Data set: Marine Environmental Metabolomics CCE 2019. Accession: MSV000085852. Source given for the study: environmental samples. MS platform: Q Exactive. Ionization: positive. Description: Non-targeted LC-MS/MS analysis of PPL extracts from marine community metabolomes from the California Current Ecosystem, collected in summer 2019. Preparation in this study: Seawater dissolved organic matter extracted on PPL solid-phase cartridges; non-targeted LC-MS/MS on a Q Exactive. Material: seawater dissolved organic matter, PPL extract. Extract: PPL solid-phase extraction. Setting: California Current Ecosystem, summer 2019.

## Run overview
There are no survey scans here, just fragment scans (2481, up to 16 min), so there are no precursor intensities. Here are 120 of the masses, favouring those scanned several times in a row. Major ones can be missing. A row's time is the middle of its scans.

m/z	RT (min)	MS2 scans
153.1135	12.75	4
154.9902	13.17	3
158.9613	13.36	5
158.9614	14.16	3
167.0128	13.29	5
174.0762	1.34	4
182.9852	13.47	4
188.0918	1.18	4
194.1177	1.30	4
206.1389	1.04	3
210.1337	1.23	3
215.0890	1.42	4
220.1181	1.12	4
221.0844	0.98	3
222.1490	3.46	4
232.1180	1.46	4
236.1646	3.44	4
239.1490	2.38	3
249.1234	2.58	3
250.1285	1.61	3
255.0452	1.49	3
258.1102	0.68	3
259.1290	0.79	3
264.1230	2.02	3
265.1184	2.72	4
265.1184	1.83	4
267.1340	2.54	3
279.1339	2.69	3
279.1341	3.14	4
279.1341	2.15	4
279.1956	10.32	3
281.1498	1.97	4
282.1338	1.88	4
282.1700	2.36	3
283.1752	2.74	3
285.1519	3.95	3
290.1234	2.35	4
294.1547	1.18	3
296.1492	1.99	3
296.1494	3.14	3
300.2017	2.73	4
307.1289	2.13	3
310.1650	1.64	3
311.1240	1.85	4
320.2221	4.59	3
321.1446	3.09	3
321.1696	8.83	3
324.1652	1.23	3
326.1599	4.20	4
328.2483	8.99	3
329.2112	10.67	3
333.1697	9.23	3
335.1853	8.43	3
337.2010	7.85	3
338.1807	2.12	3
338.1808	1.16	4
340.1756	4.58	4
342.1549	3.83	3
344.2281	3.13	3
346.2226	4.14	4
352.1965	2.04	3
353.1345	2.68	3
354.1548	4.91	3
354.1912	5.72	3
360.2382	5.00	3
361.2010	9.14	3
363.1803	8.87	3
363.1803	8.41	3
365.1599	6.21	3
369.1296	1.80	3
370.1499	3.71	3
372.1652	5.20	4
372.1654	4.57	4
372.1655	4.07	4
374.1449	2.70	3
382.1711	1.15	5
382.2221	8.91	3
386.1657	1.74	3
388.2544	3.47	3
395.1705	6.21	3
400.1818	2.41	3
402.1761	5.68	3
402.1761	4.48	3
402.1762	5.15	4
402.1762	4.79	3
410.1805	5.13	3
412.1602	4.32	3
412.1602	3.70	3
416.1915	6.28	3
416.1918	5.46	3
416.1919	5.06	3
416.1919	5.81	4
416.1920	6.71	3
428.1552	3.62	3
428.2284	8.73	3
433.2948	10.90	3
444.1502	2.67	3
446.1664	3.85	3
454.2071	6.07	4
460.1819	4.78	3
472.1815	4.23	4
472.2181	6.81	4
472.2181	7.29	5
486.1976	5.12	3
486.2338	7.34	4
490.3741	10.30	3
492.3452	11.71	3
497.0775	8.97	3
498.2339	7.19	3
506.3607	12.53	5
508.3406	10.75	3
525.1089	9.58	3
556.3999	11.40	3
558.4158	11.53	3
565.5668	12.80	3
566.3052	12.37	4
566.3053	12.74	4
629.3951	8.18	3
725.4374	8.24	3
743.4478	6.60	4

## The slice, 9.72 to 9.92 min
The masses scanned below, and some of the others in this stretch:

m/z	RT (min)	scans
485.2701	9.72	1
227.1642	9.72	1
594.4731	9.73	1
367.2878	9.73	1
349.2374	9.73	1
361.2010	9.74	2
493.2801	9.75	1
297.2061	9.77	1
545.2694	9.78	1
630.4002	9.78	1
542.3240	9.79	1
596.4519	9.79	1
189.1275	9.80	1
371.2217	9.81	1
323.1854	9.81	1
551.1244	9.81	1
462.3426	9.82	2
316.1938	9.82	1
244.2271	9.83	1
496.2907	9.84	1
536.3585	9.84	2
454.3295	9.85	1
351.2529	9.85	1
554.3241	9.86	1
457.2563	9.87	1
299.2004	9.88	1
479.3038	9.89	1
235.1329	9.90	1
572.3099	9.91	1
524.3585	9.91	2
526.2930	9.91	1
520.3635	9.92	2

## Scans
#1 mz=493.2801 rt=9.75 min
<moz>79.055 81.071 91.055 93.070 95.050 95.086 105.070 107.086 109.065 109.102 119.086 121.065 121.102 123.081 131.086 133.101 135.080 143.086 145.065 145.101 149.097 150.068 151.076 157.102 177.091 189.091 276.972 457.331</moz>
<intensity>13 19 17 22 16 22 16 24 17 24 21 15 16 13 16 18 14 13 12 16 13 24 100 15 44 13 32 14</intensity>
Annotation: The ion is C27H41O8+.
Peak assignments: 189.091 C12H13O2+; 177.091 C11H13O2+; 157.102 C12H13+; 151.076 C9H11O2+; 150.068 C9H10O2+•; 149.097 C10H13O+; 145.101 C11H13+; 145.065 C10H9O+; 143.086 C11H11+; 135.080 C9H11O+; 133.101 C10H13+; 131.086 C10H11+; 123.081 C8H11O+; 121.102 C9H13+; 121.065 C8H9O+; 119.086 C9H11+; 109.102 C8H13+; 109.065 C7H9O+; 107.086 C8H11+; 105.070 C8H9+; 95.086 C7H11+; 95.050 C6H7O+; 93.070 C7H9+; 91.055 C7H7+; 81.071 C6H9+; 79.055 C6H7+

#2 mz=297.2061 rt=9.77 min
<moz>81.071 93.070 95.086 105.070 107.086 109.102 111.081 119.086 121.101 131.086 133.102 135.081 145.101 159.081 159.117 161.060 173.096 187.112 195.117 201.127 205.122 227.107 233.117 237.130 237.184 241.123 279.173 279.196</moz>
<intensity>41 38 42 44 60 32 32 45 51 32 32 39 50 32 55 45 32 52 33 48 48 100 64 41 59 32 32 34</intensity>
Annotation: The ion is C17H29O4+. This scan alone may not settle the call.
Peak assignments: 279.196 C17H27O3+ (H2O lost); 201.127 C14H17O+; 195.117 C15H15+; 161.060 C10H9O2+; 159.117 C12H15+; 159.081 C11H11O+; 145.101 C11H13+; 135.081 C9H11O+; 133.102 C10H13+; 131.086 C10H11+; 121.101 C9H13+; 119.086 C9H11+; 111.081 C7H11O+; 109.102 C8H13+; 107.086 C8H11+; 105.070 C8H9+; 95.086 C7H11+; 93.070 C7H9+; 81.071 C6H9+

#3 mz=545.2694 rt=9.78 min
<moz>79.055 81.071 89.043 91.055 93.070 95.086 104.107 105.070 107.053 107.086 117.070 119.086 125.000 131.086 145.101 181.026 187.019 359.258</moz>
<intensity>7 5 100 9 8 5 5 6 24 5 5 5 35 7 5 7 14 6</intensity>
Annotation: By mass alone: 131.086 C10H11+, 119.086 C9H11+, 117.070 C9H9+, 105.070 C8H9+, 95.086 C7H11+, 93.070 C7H9+, 91.055 C7H7+, 81.071 C6H9+, 79.055 C6H7+. Candidate ion formulas, none certain: C27H46O7PS+ 0.09. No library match.

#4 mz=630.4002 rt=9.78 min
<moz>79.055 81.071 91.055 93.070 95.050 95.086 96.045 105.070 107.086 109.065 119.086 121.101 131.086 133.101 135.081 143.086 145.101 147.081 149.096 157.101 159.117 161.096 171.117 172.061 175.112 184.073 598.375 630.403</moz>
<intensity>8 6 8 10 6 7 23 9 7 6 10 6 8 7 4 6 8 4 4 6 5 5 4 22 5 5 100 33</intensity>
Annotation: Ion formula probably C36H56NO8+.
Peak assignments: 630.403 precursor; 598.375 C35H52NO7+ (CH4O lost); 175.112 C12H15O+; 172.061 C7H10NO4+; 171.117 C13H15+; 161.096 C11H13O+; 159.117 C12H15+; 157.101 C12H13+; 149.096 C10H13O+; 147.081 C10H11O+; 145.101 C11H13+; 143.086 C11H11+; 135.081 C9H11O+; 133.101 C10H13+; 131.086 C10H11+; 121.101 C9H13+; 119.086 C9H11+; 109.065 C7H9O+; 107.086 C8H11+; 105.070 C8H9+; 96.045 C5H6NO+; 95.086 C7H11+; 95.050 C6H7O+; 93.070 C7H9+; 91.055 C7H7+; 81.071 C6H9+; 79.055 C6H7+

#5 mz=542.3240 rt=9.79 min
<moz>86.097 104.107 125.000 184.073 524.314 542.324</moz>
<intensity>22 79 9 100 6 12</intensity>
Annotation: [M+H]+ of LPC 20:5, C28H48NO7P (rule-based lipid annotation).
Peak assignments: 542.324 precursor; 524.314 C28H47NO6P+ (H2O lost); 184.073 C5H15NO4P+; 125.000 C2H6O4P+; 104.107 C5H14NO+; 86.097 C5H12N+

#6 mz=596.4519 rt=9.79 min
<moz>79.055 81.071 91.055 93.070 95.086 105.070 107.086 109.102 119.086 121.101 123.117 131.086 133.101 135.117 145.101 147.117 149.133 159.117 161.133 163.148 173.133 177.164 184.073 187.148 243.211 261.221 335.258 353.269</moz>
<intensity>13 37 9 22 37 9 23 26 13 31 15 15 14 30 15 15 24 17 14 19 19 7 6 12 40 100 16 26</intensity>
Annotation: The ion is C34H62NO7+.
Peak assignments: 353.269 C21H37O4+; 335.258 C21H35O3+; 261.221 C18H29O+; 243.211 C18H27+; 187.148 C14H19+; 177.164 C13H21+; 173.133 C13H17+; 163.148 C12H19+; 161.133 C12H17+; 159.117 C12H15+; 149.133 C11H17+; 147.117 C11H15+; 145.101 C11H13+; 135.117 C10H15+; 133.101 C10H13+; 131.086 C10H11+; 123.117 C9H15+; 121.101 C9H13+; 119.086 C9H11+; 109.102 C8H13+; 107.086 C8H11+; 105.070 C8H9+; 95.086 C7H11+; 93.070 C7H9+; 91.055 C7H7+; 81.071 C6H9+; 79.055 C6H7+

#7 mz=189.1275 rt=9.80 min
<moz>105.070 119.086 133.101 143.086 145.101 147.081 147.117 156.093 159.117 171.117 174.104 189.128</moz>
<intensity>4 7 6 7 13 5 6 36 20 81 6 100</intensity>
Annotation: The ion is C13H17O+.
Peak assignments: 189.128 precursor; 171.117 C13H15+ (H2O lost); 159.117 C12H15+ (CH2O lost); 156.093 C12H12+•; 147.117 C11H15+ (C2H2O lost); 147.081 C10H11O+ (C3H6 lost); 145.101 C11H13+ (C2H4O lost); 143.086 C11H11+ (C2H6O lost); 133.101 C10H13+ (C3H4O lost); 119.086 C9H11+ (C4H6O lost); 105.070 C8H9+ (C5H8O lost)

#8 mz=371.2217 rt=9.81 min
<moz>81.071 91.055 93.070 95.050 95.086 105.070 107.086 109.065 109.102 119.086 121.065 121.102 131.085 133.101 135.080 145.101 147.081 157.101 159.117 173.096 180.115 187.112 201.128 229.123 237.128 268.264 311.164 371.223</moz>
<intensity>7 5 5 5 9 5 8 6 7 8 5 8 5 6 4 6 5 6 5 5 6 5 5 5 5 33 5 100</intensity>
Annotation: The ion is C23H31O4+.
Peak assignments: 371.223 precursor; 311.164 C20H23O3+ (C3H8O lost); 237.128 C17H17O+; 229.123 C15H17O2+; 201.128 C14H17O+; 187.112 C13H15O+; 180.115 C11H16O2+•; 173.096 C12H13O+; 159.117 C12H15+; 157.101 C12H13+; 147.081 C10H11O+; 145.101 C11H13+; 135.080 C9H11O+; 133.101 C10H13+; 131.085 C10H11+; 121.102 C9H13+; 121.065 C8H9O+; 119.086 C9H11+; 109.102 C8H13+; 109.065 C7H9O+; 107.086 C8H11+; 105.070 C8H9+; 95.086 C7H11+; 95.050 C6H7O+; 93.070 C7H9+; 91.055 C7H7+; 81.071 C6H9+

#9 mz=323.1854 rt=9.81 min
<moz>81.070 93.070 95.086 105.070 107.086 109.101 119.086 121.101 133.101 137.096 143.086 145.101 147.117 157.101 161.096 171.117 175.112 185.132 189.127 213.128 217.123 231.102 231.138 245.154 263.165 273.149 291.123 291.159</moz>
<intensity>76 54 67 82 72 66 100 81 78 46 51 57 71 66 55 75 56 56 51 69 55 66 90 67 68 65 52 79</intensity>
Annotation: The ion is C18H27O5+.
Peak assignments: 291.159 C17H23O4+ (CH4O lost); 273.149 C17H21O3+; 263.165 C16H23O3+ (C2H4O2 lost); 245.154 C16H21O2+ (C2H6O3 lost); 231.138 C15H19O2+ (C3H8O3 lost); 217.123 C14H17O2+; 213.128 C15H17O+; 189.127 C13H17O+; 185.132 C14H17+; 175.112 C12H15O+; 171.117 C13H15+; 161.096 C11H13O+; 157.101 C12H13+; 147.117 C11H15+; 145.101 C11H13+; 143.086 C11H11+; 137.096 C9H13O+; 133.101 C10H13+; 121.101 C9H13+; 119.086 C9H11+; 109.101 C8H13+; 107.086 C8H11+; 105.070 C8H9+; 95.086 C7H11+; 93.070 C7H9+; 81.070 C6H9+

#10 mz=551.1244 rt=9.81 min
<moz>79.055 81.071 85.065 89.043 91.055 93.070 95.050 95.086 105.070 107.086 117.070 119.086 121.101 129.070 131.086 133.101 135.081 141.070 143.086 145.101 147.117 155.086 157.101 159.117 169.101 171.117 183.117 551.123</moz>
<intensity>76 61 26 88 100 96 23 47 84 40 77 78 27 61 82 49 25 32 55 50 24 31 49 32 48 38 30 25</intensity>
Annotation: By mass alone: 171.117 C13H15+, 169.101 C13H13+, 159.117 C12H15+, 157.101 C12H13+, 155.086 C12H11+, 147.117 C11H15+, 145.101 C11H13+, 143.086 C11H11+, 141.070 C11H9+, 135.081 C9H11O+, 133.101 C10H13+, 131.086 C10H11+, 129.070 C10H9+, 121.101 C9H13+, 119.086 C9H11+, 117.070 C9H9+, 107.086 C8H11+, 105.070 C8H9+, 95.086 C7H11+, 95.050 C6H7O+, 93.070 C7H9+, 91.055 C7H7+, 85.065 C5H9O+, 81.071 C6H9+, 79.055 C6H7+. No confident formula. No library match.

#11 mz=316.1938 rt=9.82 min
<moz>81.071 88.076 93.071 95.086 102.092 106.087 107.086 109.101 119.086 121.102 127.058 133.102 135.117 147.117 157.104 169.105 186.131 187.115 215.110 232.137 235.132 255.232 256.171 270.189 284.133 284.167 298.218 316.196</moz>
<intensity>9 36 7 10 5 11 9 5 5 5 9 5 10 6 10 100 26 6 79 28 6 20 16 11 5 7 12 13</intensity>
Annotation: Ion C16H30NO3S+, likely [M+H]+ of C16H29NO3S; structure open.
Peak assignments: 316.196 precursor; 270.189 C15H28NOS+ (CH2O2 lost); 232.137 C11H22NO2S+ (C5H8O lost); 215.110 C11H19O2S+; 187.115 C10H19OS+; 186.131 C10H20NS+; 169.105 C10H17S+; 157.104 C9H17S+; 147.117 C11H15+; 135.117 C10H15+; 133.102 C10H13+; 127.058 C7H11S+; 121.102 C9H13+; 119.086 C9H11+; 109.101 C8H13+; 107.086 C8H11+; 106.087 C4H12NO2+; 102.092 C5H12NO+; 95.086 C7H11+; 93.071 C7H9+; 88.076 C4H10NO+; 81.071 C6H9+

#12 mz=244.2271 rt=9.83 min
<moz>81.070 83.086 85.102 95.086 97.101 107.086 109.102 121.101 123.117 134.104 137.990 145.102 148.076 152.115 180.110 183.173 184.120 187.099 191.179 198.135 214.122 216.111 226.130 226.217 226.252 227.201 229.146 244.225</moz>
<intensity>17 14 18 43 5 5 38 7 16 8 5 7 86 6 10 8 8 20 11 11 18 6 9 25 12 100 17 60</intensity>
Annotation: Tentatively N-lauroylethanolamine, CCCCCCCCCCCC(=O)NCCO or a related isomer (C14H29NO2, [M+H]+).
Peak assignments: 244.225 precursor; 227.201 C14H27O2+ (NH3 lost); 226.217 C14H28NO+ (H2O lost); 191.179 C14H23+ (2 H2O + NH3 lost); 123.117 C9H15+; 121.101 C9H13+; 109.102 C8H13+; 107.086 C8H11+; 97.101 C7H13+; 95.086 C7H11+; 85.102 C6H13+; 83.086 C6H11+; 81.070 C6H9+

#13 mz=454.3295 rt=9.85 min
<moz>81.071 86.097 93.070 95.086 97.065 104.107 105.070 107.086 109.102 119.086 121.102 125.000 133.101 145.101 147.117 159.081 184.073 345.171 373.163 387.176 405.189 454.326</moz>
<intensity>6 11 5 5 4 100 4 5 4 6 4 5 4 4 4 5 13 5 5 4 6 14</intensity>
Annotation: A weak lead: LPC O-14:0, C22H48NO6P, [M+H]+.
Peak assignments: 454.326 precursor; 184.073 C5H15NO4P+; 159.081 C11H11O+; 147.117 C11H15+; 145.101 C11H13+; 133.101 C10H13+; 125.000 C2H6O4P+; 121.102 C9H13+; 119.086 C9H11+; 109.102 C8H13+; 107.086 C8H11+; 105.070 C8H9+; 104.107 C5H14NO+; 97.065 C6H9O+; 95.086 C7H11+; 93.070 C7H9+; 86.097 C5H12N+; 81.071 C6H9+

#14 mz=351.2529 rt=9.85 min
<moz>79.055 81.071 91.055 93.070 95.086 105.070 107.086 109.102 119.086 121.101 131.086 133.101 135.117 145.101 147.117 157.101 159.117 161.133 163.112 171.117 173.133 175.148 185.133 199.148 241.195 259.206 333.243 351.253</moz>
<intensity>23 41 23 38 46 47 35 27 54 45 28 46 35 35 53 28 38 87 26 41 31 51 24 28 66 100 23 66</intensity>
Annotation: Likely the lipid MG 18:4 (C21H34O4, [M+H]+).
Peak assignments: 351.253 precursor; 333.243 C21H33O3+ (H2O lost); 259.206 C18H27O+ (C3H8O3 lost); 241.195 C18H25+; 185.133 C14H17+; 175.148 C13H19+; 173.133 C13H17+; 171.117 C13H15+; 163.112 C11H15O+; 161.133 C12H17+; 159.117 C12H15+; 157.101 C12H13+; 147.117 C11H15+; 145.101 C11H13+; 135.117 C10H15+; 133.101 C10H13+; 131.086 C10H11+; 121.101 C9H13+; 119.086 C9H11+; 109.102 C8H13+; 107.086 C8H11+; 105.070 C8H9+; 95.086 C7H11+; 93.070 C7H9+; 91.055 C7H7+; 81.071 C6H9+; 79.055 C6H7+

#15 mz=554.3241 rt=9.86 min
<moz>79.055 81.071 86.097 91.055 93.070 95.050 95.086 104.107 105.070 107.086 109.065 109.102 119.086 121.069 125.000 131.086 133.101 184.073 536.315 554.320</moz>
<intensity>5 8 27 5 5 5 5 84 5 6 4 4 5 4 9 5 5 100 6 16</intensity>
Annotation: Fragments are those of a lysophosphatidylcholine. Mass fits LPC 21:6, C29H48NO7P, as [M+H]+.
Peak assignments: 554.320 precursor; 536.315 C29H47NO6P+ (H2O lost); 184.073 C5H15NO4P+; 133.101 C10H13+; 131.086 C10H11+; 125.000 C2H6O4P+; 119.086 C9H11+; 109.102 C8H13+; 109.065 C7H9O+; 107.086 C8H11+; 105.070 C8H9+; 104.107 C5H14NO+; 95.086 C7H11+; 95.050 C6H7O+; 93.070 C7H9+; 91.055 C7H7+; 86.097 C5H12N+; 81.071 C6H9+; 79.055 C6H7+

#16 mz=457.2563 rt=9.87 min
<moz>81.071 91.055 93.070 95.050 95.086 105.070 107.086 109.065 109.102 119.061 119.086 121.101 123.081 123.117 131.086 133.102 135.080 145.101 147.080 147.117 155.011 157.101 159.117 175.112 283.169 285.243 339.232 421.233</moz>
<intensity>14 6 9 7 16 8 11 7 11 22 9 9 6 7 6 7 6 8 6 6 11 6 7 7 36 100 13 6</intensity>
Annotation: Likely the lipid LPG 14:0 (C20H41O9P, [M+H]+).
Peak assignments: 339.232 C16H36O5P+; 285.243 C17H33O3+; 175.112 C12H15O+; 159.117 C12H15+; 157.101 C12H13+; 155.011 C3H8O5P+; 147.117 C11H15+; 147.080 C10H11O+; 145.101 C11H13+; 135.080 C9H11O+; 133.102 C10H13+; 131.086 C10H11+; 123.117 C9H15+; 123.081 C8H11O+; 121.101 C9H13+; 119.086 C9H11+; 109.102 C8H13+; 109.065 C7H9O+; 107.086 C8H11+; 105.070 C8H9+; 95.086 C7H11+; 95.050 C6H7O+; 93.070 C7H9+; 91.055 C7H7+; 81.071 C6H9+

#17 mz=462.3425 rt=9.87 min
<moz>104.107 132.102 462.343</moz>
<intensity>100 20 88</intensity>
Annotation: Tentatively LDGCC 14:0, CCCCCCCCCCCCCC(=O)OCC(O)COC(OCC[N+](C)(C)C)C(=O)[O-] or a related isomer (C24H47NO7, [M+H]+).
Peak assignments: 462.343 precursor; 132.102 C6H14NO2+; 104.107 C5H14NO+

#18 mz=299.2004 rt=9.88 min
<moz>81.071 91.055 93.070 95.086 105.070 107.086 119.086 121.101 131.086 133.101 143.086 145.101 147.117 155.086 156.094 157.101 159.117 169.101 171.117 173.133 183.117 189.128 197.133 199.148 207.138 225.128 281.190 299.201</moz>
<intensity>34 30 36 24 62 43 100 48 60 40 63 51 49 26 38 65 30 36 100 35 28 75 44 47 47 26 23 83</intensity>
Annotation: The ion is C20H27O2+.
Peak assignments: 299.201 precursor; 281.190 C20H25O+ (H2O lost); 225.128 C16H17O+ (C4H10O lost); 207.138 C13H19O2+ (C7H8 lost); 199.148 C15H19+; 197.133 C15H17+; 189.128 C13H17O+; 183.117 C14H15+; 173.133 C13H17+; 171.117 C13H15+; 169.101 C13H13+; 159.117 C12H15+; 157.101 C12H13+; 156.094 C12H12+•; 155.086 C12H11+; 147.117 C11H15+; 145.101 C11H13+; 143.086 C11H11+; 133.101 C10H13+; 131.086 C10H11+; 121.101 C9H13+; 119.086 C9H11+; 107.086 C8H11+; 105.070 C8H9+; 95.086 C7H11+; 93.070 C7H9+; 91.055 C7H7+; 81.071 C6H9+

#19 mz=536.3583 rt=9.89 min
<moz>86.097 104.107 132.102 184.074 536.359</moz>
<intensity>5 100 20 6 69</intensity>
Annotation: The ion is C30H50NO7+. This scan alone may not settle the call.
Peak assignments: 536.359 precursor; 132.102 C6H14NO2+; 104.107 C5H14NO+; 86.097 C5H12N+

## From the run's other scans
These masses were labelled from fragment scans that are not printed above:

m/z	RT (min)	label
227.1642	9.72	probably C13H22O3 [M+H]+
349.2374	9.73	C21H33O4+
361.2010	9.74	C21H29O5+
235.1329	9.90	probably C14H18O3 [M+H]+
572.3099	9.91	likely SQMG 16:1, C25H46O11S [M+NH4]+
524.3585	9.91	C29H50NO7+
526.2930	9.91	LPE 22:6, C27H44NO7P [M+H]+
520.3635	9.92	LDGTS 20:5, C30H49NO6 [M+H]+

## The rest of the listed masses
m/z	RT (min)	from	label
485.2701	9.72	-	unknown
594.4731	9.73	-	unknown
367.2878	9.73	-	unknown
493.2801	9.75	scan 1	C27H41O8+
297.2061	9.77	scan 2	probably C17H29O4+
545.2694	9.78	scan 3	unknown
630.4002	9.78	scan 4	tentatively C36H56NO8+
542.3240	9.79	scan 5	LPC 20:5, C28H48NO7P [M+H]+
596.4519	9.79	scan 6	C34H62NO7+
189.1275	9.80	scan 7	C13H17O+
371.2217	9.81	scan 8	C23H31O4+
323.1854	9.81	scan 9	C18H27O5+
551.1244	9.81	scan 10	unknown
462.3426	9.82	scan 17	tentatively LDGCC 14:0 or an isomer, C24H47NO7 [M+H]+
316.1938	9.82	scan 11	probably C16H29NO3S [M+H]+
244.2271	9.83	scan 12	tentatively N-lauroylethanolamine or an isomer, C14H29NO2 [M+H]+
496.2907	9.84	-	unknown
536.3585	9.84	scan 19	probably C30H50NO7+
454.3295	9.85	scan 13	tentatively LPC O-14:0, C22H48NO6P [M+H]+
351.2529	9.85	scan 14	likely MG 18:4, C21H34O4 [M+H]+
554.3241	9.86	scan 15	LPC 21:6, C29H48NO7P [M+H]+
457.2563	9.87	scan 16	likely LPG 14:0, C20H41O9P [M+H]+
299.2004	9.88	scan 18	C20H27O2+
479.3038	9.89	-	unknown